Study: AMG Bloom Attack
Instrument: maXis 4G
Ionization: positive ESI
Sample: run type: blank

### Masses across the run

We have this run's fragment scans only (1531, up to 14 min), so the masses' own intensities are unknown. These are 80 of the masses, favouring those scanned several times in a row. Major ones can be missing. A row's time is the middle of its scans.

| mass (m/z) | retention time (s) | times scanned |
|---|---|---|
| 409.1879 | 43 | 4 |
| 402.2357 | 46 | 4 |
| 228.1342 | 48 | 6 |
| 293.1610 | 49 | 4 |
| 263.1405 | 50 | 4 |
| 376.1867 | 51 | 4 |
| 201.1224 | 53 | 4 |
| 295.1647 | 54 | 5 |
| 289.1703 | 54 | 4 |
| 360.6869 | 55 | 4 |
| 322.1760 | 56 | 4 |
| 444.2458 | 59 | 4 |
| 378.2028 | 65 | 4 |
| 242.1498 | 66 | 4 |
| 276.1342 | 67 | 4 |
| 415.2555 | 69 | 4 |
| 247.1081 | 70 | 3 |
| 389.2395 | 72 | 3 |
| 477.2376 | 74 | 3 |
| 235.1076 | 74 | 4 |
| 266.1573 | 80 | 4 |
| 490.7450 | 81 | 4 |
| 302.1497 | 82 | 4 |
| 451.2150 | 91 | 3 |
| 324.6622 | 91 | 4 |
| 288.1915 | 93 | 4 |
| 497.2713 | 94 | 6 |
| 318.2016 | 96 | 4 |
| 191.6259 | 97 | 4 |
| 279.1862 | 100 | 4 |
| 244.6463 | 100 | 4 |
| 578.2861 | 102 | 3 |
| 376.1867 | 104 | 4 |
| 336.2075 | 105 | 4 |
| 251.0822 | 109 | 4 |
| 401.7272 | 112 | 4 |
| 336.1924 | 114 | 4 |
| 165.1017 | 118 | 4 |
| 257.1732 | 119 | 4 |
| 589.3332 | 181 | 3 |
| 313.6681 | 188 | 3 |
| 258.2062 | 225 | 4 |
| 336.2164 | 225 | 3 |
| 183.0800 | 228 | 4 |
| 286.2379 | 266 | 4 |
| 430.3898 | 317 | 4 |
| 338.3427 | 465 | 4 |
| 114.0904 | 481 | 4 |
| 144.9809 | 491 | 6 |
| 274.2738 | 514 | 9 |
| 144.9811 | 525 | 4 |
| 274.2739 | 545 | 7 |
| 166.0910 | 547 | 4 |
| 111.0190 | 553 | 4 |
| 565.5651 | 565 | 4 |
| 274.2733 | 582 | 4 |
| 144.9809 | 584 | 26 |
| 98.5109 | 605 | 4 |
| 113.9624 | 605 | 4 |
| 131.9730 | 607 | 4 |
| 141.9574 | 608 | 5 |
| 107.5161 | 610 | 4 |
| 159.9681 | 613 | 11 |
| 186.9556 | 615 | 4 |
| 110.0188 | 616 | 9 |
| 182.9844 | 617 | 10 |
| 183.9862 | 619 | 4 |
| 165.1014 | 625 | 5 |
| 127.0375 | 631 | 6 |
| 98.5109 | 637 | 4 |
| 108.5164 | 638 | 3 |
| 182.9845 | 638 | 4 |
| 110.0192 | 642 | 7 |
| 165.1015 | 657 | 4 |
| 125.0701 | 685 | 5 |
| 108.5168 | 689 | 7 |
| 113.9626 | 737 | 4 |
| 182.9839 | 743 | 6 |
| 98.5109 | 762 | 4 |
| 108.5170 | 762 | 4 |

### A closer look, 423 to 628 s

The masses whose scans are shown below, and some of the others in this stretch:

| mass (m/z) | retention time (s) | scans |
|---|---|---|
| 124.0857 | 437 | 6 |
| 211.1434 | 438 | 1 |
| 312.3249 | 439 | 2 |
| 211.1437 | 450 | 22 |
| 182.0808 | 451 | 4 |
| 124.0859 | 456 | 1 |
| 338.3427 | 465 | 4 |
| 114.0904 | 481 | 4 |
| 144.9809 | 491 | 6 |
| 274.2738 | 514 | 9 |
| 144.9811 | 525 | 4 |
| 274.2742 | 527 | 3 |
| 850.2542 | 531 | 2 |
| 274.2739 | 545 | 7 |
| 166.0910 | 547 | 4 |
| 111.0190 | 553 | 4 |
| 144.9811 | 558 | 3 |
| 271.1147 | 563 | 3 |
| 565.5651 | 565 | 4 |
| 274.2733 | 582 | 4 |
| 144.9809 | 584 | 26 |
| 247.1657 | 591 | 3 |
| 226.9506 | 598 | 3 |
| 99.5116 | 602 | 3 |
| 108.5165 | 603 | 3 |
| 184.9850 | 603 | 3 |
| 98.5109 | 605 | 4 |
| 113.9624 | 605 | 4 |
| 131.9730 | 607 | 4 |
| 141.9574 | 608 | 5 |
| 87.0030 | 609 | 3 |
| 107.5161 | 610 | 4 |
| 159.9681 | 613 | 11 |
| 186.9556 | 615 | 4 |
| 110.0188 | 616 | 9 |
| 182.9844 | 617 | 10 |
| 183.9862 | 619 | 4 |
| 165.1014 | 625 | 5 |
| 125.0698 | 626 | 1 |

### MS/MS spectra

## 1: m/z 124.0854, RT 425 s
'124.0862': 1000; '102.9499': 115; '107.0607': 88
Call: Ion C6H10N3+, likely [M+H]+ of C6H9N3; structure open.

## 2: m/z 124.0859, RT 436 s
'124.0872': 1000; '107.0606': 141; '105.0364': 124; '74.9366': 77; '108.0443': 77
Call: Ion formula C6H10N3+; adduct and structure open. This scan alone may not settle the call.

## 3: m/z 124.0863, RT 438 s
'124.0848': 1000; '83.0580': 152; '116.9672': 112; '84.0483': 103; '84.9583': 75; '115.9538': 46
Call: Best ion formula, uncertain: C6H10N3+.

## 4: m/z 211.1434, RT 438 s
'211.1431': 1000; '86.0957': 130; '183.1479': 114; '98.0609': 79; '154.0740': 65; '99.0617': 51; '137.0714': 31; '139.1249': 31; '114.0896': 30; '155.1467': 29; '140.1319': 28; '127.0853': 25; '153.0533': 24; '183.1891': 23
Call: [M+H]+ of C11H18N2O2; a weak lead is Cyclo(proline-leucine), CC(C)CC1NC(=O)C2CCCN2C1=O or something close to it.

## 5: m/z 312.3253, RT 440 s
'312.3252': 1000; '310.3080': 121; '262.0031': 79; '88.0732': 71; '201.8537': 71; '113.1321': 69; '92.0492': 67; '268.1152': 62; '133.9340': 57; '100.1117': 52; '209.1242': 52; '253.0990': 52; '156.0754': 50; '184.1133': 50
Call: Best ion formula, uncertain: C20H42NO+. This scan alone may not settle the call.

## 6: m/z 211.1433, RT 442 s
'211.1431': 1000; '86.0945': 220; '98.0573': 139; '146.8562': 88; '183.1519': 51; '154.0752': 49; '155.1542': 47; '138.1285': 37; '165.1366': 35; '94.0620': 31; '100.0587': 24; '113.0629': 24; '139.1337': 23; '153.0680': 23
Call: Ion formula C11H19N2O2+; adduct and structure open.

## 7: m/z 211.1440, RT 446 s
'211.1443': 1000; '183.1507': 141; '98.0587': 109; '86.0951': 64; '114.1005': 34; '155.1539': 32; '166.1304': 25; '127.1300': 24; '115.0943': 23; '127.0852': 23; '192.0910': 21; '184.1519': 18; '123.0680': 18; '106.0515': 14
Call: Ion C11H19N2O2+, likely [M+H]+ of C11H18N2O2; structure open.

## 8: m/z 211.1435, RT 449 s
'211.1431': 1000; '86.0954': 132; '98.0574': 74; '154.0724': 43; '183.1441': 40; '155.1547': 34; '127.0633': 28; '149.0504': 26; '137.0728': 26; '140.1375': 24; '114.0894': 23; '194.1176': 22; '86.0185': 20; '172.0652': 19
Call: [M+H]+ of C11H18N2O2; a weak lead is Cyclo(proline-leucine), CC(C)CC1NC(=O)C2CCCN2C1=O or something close to it.

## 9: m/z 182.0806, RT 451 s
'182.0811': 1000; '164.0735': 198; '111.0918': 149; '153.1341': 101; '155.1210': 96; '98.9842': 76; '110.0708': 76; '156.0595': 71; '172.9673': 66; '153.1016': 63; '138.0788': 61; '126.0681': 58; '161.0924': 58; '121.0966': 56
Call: Best ion formula, uncertain: C9H12NO3+.

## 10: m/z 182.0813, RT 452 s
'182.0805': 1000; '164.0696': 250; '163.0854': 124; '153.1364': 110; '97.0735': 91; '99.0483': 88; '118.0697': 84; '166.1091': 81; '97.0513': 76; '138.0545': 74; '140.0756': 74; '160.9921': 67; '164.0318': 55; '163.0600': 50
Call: Ion C9H12NO3+, likely [M+H]+ of C9H11NO3; structure open.

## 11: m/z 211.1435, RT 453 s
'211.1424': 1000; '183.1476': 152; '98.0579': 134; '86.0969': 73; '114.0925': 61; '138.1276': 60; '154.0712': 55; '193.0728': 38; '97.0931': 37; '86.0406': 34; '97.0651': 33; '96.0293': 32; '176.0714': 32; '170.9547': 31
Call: [M+H]+ of C11H18N2O2; a weak lead is Cyclo(proline-leucine), CC(C)CC1NC(=O)C2CCCN2C1=O or something close to it.

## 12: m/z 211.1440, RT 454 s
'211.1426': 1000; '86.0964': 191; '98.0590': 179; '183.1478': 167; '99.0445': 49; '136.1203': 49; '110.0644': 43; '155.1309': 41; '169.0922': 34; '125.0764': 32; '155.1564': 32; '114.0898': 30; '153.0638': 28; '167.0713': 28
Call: [M+H]+ of C11H18N2O2; a weak lead is Cyclo(proline-leucine), CC(C)CC1NC(=O)C2CCCN2C1=O or something close to it. Class: Carboxylic acids and derivatives.
Candidates for C11H18N2O2 [M+H]+, with the chance of each:
  Cyclo(proline-leucine), CC(C)CC1NC(=O)C2CCCN2C1=O (0.43)
  CCCCC1NC(=O)C2CCCN2C1=O (0.07)
  none of these (0.50)
Annotated peaks:
  86.0964 = C5H12N+
  98.0590 = C5H8NO+
  99.0445 = C5H7O2+
  114.0898 = C6H12NO+ loss of C5H7NO
  183.1478 = C10H19N2O+ loss of CO
  211.1426 = C11H19N2O2+ (precursor)

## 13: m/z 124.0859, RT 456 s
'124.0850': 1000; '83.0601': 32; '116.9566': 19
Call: Best ion formula, uncertain: C6H10N3+. This scan alone may not settle the call.
Annotated peaks:
  83.0601 = C4H7N2+ loss of C2H3N
  124.0850 = C6H10N3+ (precursor)

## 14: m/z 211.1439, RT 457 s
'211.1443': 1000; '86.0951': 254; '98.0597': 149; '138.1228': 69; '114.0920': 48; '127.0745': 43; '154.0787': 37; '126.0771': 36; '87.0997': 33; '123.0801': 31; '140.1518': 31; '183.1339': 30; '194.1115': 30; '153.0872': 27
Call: Ion C11H19N2O2+, likely [M+H]+ of C11H18N2O2; structure open. Class: Carboxylic acids and derivatives.
Candidates for C11H18N2O2 [M+H]+, with the chance of each:
  Cyclo(proline-leucine), CC(C)CC1NC(=O)C2CCCN2C1=O (0.16)
  CCCCC1NC(=O)C2CCCN2C1=O (0.05)
  none of these (0.79)
Annotated peaks:
  86.0951 = C5H12N+
  98.0597 = C5H8NO+
  123.0801 = C8H11O+ loss of C3H8N2O
  127.0745 = C7H11O2+ loss of C4H8N2
  211.1443 = C11H19N2O2+ (precursor)

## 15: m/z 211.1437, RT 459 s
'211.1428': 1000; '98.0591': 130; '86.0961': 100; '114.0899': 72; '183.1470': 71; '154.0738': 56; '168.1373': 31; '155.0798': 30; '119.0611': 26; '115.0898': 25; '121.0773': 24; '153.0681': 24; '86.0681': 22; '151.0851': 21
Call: [M+H]+ of C11H18N2O2; a weak lead is Cyclo(proline-leucine), CC(C)CC1NC(=O)C2CCCN2C1=O or something close to it. Class: Carboxylic acids and derivatives.
Candidates for C11H18N2O2 [M+H]+, with the chance of each:
  Cyclo(proline-leucine), CC(C)CC1NC(=O)C2CCCN2C1=O (0.43)
  CCCCC1NC(=O)C2CCCN2C1=O (0.11)
  none of these (0.46)
Annotated peaks:
  86.0961 = C5H12N+
  98.0591 = C5H8NO+
  114.0899 = C6H12NO+ loss of C5H7NO
  151.0851 = C8H11N2O+ loss of C3H8O
  154.0738 = C7H10N2O2+•
  155.0798 = C7H11N2O2+ loss of C4H8
  168.1373 = C10H18NO+ loss of HNCO
  183.1470 = C10H19N2O+ loss of CO
  211.1428 = C11H19N2O2+ (precursor)

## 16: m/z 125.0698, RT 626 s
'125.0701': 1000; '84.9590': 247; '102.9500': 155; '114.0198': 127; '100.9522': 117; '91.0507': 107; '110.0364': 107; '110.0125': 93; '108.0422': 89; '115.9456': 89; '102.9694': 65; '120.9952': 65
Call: Best ion formula, uncertain: C6H9N2O+. May be an in-source fragment.

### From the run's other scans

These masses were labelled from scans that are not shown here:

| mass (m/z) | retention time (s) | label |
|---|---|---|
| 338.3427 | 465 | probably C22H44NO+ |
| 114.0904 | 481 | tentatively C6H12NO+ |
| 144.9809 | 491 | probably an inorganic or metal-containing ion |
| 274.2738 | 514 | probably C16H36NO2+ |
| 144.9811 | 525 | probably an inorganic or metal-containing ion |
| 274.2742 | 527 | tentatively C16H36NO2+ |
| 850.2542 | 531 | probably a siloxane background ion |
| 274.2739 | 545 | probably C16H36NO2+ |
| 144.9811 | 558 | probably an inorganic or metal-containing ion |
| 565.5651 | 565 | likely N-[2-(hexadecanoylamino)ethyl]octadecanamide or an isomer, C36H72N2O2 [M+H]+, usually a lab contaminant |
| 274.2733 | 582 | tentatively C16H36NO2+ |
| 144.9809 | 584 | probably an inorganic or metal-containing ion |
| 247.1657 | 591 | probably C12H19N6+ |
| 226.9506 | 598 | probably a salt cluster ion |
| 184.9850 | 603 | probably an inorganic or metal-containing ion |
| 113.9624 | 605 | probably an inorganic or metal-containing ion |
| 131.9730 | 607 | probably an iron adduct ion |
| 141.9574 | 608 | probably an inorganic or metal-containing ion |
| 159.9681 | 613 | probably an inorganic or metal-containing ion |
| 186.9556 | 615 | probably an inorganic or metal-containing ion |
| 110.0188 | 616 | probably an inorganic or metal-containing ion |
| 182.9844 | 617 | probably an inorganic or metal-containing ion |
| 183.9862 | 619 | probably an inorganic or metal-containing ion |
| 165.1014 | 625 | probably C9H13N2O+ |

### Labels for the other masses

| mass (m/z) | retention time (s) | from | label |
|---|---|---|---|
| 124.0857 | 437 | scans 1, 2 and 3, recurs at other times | probably C6H9N3 [M+H]+ (perhaps background, or a peak's tail) |
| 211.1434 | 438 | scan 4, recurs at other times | tentatively Cyclo(proline-leucine) or an isomer, C11H18N2O2 [M+H]+ (perhaps background, or a peak's tail) |
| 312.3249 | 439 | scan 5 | tentatively C20H42NO+ |
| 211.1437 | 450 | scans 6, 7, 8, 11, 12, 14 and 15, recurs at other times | tentatively Cyclo(proline-leucine) or an isomer, C11H18N2O2 [M+H]+ (perhaps background, or a peak's tail) |
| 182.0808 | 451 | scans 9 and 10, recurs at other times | probably C9H11NO3 [M+H]+ (perhaps background, or a peak's tail) |
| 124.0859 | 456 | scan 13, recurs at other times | tentatively C6H10N3+ (perhaps background, or a peak's tail) |
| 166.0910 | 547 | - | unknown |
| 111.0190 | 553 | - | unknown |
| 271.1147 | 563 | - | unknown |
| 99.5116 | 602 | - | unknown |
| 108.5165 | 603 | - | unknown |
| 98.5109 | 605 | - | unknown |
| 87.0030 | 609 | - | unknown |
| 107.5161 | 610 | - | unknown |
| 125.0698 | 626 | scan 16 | tentatively C6H9N2O+ |